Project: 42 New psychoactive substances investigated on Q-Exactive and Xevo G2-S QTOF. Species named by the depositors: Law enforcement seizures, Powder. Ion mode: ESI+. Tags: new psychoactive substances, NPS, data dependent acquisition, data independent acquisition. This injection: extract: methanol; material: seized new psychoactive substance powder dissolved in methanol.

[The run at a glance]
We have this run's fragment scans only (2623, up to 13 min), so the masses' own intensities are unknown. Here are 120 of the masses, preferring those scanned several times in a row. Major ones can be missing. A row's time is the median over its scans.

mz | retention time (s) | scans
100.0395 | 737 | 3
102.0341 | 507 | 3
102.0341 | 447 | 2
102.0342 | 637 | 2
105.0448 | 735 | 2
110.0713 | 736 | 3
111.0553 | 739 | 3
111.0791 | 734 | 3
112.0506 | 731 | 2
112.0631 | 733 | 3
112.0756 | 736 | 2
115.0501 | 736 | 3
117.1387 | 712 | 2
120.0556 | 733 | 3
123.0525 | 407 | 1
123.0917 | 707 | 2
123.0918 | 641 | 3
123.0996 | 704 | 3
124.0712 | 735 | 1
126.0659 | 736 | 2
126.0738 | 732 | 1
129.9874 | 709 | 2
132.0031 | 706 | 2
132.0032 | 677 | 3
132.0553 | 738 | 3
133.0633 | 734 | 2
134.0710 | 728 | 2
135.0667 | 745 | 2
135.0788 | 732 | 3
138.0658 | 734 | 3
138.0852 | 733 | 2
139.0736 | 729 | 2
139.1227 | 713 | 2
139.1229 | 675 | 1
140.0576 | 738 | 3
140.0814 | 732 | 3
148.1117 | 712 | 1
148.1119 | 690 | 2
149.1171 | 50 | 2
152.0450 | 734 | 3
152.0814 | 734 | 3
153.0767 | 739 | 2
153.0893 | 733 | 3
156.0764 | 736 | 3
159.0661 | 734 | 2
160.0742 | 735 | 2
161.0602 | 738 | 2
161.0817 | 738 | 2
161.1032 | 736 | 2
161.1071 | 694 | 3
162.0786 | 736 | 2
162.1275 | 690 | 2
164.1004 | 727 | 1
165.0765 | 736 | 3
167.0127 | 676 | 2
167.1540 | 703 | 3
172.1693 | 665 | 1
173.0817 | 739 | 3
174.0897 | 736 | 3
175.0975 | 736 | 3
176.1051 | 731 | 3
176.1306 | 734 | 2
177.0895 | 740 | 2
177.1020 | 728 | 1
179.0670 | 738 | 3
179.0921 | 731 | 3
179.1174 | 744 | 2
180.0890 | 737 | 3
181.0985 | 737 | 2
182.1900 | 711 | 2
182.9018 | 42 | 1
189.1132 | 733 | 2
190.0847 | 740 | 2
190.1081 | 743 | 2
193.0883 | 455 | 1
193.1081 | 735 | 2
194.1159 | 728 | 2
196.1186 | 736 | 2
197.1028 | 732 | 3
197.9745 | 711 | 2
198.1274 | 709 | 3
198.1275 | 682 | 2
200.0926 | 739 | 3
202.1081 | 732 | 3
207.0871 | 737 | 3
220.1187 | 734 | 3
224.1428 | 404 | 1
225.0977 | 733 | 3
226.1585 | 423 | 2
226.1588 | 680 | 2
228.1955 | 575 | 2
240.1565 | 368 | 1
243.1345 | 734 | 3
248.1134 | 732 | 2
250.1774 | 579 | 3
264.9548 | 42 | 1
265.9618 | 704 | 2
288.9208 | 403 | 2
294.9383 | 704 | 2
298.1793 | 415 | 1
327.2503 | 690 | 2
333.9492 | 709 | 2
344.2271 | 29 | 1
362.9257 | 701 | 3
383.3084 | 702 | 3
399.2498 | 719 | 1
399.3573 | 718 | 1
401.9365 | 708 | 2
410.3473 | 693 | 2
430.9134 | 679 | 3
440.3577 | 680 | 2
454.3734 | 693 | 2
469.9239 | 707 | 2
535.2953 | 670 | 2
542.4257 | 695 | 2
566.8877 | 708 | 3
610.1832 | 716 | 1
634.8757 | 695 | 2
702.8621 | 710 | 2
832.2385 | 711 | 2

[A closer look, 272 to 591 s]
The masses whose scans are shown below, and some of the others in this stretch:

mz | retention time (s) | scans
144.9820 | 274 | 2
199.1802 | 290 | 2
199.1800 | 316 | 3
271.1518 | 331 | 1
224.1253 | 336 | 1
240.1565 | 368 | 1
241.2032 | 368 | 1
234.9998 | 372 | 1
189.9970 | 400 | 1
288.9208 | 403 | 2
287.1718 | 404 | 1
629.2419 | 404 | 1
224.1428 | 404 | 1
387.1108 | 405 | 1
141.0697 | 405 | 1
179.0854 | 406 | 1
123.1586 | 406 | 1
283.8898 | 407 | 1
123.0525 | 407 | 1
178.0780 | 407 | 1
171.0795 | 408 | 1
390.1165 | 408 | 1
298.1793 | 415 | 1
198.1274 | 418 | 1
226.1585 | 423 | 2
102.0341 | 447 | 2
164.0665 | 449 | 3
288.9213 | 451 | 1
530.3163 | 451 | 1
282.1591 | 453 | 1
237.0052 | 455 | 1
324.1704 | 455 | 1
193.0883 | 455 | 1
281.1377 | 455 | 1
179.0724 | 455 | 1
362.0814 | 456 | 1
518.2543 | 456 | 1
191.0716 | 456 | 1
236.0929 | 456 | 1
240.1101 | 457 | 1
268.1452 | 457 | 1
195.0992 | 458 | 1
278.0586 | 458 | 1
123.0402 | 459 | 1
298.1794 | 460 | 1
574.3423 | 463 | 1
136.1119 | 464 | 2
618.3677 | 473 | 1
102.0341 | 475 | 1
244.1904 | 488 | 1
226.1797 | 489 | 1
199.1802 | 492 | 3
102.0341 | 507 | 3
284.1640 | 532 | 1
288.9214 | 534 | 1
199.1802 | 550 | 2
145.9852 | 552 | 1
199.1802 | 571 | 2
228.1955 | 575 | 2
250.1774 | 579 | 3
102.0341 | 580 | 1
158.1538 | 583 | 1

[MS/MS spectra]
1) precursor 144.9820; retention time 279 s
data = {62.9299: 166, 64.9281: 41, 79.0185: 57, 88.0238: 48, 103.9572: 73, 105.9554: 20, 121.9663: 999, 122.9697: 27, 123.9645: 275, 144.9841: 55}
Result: Likely inorganic or metal-containing ion. Confidence 0.80.

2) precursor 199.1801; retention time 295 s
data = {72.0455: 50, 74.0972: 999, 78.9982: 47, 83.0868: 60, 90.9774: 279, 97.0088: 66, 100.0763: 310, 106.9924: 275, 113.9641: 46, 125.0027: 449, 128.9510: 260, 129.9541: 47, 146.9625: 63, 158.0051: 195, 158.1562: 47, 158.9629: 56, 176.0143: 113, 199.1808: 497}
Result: Assigned product ions: 100.0763 C5H10NO+, 83.0868 C6H11+, 74.0972 C4H12N+. Likely formula C11H22N2O ([M+H]+, ion C11H23N2O+).

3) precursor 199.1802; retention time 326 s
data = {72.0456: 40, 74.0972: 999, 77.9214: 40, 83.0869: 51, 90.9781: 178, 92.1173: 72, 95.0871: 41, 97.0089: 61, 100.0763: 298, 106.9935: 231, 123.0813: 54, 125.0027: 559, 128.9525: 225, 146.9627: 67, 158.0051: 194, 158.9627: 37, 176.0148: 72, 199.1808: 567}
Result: Assigned ions: 100.0763 C5H10NO+, 95.0871 C7H11+, 83.0869 C6H11+, 74.0972 C4H12N+. Likely formula C11H22N2O ([M+H]+, ion C11H23N2O+).

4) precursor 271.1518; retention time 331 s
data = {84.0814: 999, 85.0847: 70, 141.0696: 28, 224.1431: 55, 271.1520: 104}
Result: Fragments with one fitting formula: 84.0814 C5H10N+. Commonly read as 84.0814 (lysine or pipecolate immonium), though other structures fit. Formula: undetermined. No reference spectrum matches.

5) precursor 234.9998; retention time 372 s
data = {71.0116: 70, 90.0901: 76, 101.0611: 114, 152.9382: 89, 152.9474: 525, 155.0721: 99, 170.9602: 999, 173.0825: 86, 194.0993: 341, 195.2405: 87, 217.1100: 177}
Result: Fragments with one fitting formula: 71.0116 C3H3O2+. Formula: undetermined. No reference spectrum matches.

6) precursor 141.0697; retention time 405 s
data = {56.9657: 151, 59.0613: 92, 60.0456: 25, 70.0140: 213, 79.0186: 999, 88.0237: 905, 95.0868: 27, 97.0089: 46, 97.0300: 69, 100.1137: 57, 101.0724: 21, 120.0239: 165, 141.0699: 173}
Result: Formula: undetermined. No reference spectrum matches.

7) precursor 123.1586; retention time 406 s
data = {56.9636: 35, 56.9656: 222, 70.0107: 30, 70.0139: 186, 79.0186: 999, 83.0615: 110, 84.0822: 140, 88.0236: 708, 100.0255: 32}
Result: Formula: undetermined. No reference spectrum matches.

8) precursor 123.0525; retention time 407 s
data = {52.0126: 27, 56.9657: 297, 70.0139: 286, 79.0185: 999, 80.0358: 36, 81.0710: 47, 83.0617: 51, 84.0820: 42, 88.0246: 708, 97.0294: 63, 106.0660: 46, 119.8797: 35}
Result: Fragments with one fitting formula: 83.0617 C4H7N2+. Formula: undetermined. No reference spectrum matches.

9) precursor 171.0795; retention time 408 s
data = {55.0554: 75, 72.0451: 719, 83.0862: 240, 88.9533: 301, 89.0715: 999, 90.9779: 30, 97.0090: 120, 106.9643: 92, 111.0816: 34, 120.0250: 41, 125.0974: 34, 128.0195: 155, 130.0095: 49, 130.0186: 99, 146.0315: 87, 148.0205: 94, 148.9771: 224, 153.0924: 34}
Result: Fragments with one fitting formula: 83.0862 C6H11+, 55.0554 C4H7+. Formula: undetermined. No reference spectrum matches.

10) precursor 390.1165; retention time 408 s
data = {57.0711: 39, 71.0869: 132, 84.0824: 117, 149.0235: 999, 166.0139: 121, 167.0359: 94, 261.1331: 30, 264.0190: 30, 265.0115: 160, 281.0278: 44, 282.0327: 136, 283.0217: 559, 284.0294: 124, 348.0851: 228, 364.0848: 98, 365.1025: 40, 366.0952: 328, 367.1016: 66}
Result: Fragments with one fitting formula: 84.0824 C5H10N+, 71.0869 C5H11+. Formula: undetermined. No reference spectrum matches.

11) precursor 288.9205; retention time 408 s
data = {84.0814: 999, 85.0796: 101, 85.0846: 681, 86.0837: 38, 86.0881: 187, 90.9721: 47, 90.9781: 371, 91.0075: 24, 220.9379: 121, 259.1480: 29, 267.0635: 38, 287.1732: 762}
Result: Likely inorganic or metal-containing ion. This scan alone may not settle the call. Confidence 0.78.

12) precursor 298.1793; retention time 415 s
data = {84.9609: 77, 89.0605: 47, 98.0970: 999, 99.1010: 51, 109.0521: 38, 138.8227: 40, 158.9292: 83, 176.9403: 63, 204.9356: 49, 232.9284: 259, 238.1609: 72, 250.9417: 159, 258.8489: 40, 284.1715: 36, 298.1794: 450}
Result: Likely formula C17H25NO2 ([M+Na]+, ion C17H25NNaO2+). Another ion of the same compound would help confirm this. Confidence 0.84.

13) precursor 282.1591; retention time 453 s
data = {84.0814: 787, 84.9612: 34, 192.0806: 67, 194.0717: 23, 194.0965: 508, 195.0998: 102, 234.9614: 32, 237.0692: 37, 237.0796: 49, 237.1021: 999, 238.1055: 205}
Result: Fragment formulas: 237.1021 C15H13N2O+, 194.0965 C14H12N+, 192.0806 C14H10N+, 84.0814 C5H10N+. Likely formula C17H19N3O ([M+H]+, ion C17H20N3O+). Confidence 0.95. Class: Benzazepines.
Structure candidates for C17H19N3O [M+H]+, most likely first:
CN(C)C1Cc2ccccc2N(C(N)=O)c2ccccc21 (in silico), p=0.14
none of these, p=0.86

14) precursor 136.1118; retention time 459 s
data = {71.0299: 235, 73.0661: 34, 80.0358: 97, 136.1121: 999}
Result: Tentative composition C9H14N+.

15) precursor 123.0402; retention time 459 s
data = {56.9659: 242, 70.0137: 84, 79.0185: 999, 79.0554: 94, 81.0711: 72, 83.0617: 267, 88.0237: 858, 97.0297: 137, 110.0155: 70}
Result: Formula: undetermined. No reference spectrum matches.

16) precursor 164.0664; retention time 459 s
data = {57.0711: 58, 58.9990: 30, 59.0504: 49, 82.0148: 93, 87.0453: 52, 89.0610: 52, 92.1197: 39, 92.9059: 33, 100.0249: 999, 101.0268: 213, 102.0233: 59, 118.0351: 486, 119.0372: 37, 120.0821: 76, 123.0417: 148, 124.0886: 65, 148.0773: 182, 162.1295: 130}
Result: Reads as magnesium adduct ion (MgC6H10N3O+). This scan alone may not settle the call. Confidence 0.88.

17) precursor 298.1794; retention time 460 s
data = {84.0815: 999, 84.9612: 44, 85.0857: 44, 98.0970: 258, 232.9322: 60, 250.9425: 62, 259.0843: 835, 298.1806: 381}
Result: Fragments with one fitting formula: 98.0970 C6H12N+, 84.0815 C5H10N+. Commonly read as 84.0815 (lysine or pipecolate immonium), though other structures fit. Formula: undetermined. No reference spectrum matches.

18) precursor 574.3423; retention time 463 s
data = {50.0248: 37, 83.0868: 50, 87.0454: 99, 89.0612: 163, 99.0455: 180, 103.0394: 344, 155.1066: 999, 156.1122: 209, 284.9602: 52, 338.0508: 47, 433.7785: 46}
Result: Fragments: 155.1066 C9H15O2+, 103.0394 C4H7O3+, 99.0455 C5H7O2+, 89.0612 C4H9O2+. Likely formula C25H48O13 ([M+NH4]+, ion C25H52NO13+). Confidence 0.95. Class: Carboxylic acids and derivatives.

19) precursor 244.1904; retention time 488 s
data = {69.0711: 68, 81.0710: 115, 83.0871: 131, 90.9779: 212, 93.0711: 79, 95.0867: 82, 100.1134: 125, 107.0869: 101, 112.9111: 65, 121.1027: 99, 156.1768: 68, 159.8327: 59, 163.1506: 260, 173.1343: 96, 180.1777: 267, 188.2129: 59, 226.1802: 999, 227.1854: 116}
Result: Mass differences fit H2O to 226.1802. Peaks explained: 226.1802 C13H24NO2+, 100.1134 C6H14N+, 83.0871 C6H11+, 81.0710 C6H9+. Likely N-Undecanoylglycine, CCCCCCCCCCC(=O)NCC(=O)O or a close isomer (C13H25NO3, [M+H]+). Confidence 0.83.

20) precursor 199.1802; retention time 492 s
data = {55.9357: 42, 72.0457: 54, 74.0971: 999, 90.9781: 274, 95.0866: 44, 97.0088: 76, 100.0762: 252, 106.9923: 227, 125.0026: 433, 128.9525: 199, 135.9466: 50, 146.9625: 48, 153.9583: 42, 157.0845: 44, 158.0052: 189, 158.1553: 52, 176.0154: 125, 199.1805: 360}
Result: Assigned product ions: 100.0762 C5H10NO+, 74.0971 C4H12N+. Likely formula C11H22N2O ([M+H]+, ion C11H23N2O+).

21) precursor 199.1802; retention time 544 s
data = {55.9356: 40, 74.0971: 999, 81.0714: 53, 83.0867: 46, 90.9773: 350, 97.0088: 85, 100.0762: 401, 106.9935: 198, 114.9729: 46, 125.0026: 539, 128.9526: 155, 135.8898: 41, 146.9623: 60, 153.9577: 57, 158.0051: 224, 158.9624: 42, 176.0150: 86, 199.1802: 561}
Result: Fragments: 100.0762 C5H10NO+, 74.0971 C4H12N+. Likely formula C11H22N2O ([M+H]+, ion C11H23N2O+).

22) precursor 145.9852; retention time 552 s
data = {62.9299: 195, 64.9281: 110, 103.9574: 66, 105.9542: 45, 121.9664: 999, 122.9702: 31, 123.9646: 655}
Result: Likely inorganic or metal-containing ion. Confidence 0.80.

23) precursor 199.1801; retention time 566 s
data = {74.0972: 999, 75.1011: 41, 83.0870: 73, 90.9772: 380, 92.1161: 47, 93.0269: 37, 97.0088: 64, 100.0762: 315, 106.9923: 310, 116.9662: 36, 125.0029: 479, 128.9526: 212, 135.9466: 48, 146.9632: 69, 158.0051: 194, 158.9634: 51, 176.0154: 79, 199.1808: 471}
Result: Assigned ions: 100.0762 C5H10NO+, 83.0870 C6H11+, 74.0972 C4H12N+. Likely formula C11H22N2O ([M+H]+, ion C11H23N2O+).

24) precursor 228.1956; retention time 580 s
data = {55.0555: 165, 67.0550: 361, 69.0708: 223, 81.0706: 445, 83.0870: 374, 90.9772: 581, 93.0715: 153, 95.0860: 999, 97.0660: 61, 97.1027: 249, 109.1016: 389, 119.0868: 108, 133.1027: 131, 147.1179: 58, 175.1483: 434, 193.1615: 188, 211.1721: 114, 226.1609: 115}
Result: Ion formula C13H26NO2+; adduct and structure open. Confidence 1.00.

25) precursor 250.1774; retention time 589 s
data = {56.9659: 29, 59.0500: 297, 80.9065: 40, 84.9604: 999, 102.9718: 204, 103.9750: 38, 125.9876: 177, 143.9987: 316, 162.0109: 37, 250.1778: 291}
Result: Tentative composition C13H25NNaO2+. Another ion of the same compound would help confirm this. Much of the strong signal is not assigned to this ion.

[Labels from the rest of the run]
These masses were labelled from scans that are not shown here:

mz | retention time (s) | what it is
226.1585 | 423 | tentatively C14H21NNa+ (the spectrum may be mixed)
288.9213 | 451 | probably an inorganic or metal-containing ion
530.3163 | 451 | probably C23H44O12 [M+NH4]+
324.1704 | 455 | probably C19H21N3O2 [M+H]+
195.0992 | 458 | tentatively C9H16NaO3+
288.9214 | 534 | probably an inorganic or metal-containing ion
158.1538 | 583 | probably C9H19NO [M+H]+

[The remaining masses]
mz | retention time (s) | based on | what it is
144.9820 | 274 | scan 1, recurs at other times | probably an inorganic or metal-containing ion (perhaps background, or a peak's tail)
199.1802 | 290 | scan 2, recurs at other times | probably C11H22N2O [M+H]+ (perhaps background, or a peak's tail)
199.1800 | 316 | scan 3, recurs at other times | probably C11H22N2O [M+H]+ (perhaps background, or a peak's tail)
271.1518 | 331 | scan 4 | unknown
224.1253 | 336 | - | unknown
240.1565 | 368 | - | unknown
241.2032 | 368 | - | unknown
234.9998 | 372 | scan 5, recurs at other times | unknown (perhaps background, or a peak's tail)
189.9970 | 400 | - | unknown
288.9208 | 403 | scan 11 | probably an inorganic or metal-containing ion
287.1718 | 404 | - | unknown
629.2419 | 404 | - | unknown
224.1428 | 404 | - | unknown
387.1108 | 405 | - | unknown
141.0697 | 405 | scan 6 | unknown
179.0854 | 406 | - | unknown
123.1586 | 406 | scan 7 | unknown
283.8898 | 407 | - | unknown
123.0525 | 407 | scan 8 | unknown
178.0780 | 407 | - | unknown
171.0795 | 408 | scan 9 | unknown
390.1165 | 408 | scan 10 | unknown
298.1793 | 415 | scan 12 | probably C17H25NO2 [M+Na]+
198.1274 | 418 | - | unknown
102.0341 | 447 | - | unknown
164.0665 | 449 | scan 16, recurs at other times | probably a magnesium adduct ion (perhaps background, or a peak's tail)
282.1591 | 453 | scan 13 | probably C17H19N3O [M+H]+
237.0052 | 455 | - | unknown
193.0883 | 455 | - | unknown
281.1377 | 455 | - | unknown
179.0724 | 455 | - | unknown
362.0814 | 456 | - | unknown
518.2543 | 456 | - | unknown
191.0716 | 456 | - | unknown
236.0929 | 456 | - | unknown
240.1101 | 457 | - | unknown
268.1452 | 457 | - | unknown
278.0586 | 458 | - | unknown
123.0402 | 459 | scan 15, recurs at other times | unknown (perhaps background, or a peak's tail)
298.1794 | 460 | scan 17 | unknown
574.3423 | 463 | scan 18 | probably C25H48O13 [M+NH4]+
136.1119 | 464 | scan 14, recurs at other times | tentatively C9H14N+ (perhaps background, or a peak's tail)
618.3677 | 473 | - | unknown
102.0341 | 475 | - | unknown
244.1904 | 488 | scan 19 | likely N-Undecanoylglycine or an isomer, C13H25NO3 [M+H]+
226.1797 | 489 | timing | probably [M+H-H2O]+ of the molecule that gives 244.1904 (likely N-Undecanoylglycine or an isomer)
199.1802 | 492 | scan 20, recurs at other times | probably C11H22N2O [M+H]+ (perhaps background, or a peak's tail)
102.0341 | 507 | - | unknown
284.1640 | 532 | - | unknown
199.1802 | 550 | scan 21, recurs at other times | probably C11H22N2O [M+H]+ (perhaps background, or a peak's tail)
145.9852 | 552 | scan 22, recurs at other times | probably an inorganic or metal-containing ion (perhaps background, or a peak's tail)
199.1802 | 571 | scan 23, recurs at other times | probably C11H22N2O [M+H]+ (perhaps background, or a peak's tail)
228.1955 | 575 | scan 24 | C13H26NO2+
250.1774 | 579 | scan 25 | tentatively C13H25NNaO2+ (the spectrum may be mixed)
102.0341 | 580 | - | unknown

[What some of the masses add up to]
- At 488 s, 2 masses probably come from one molecule, likely N-Undecanoylglycine or an isomer (C13H25NO3): 244.1904 [M+H]+ and 226.1797 [M+H-H2O]+.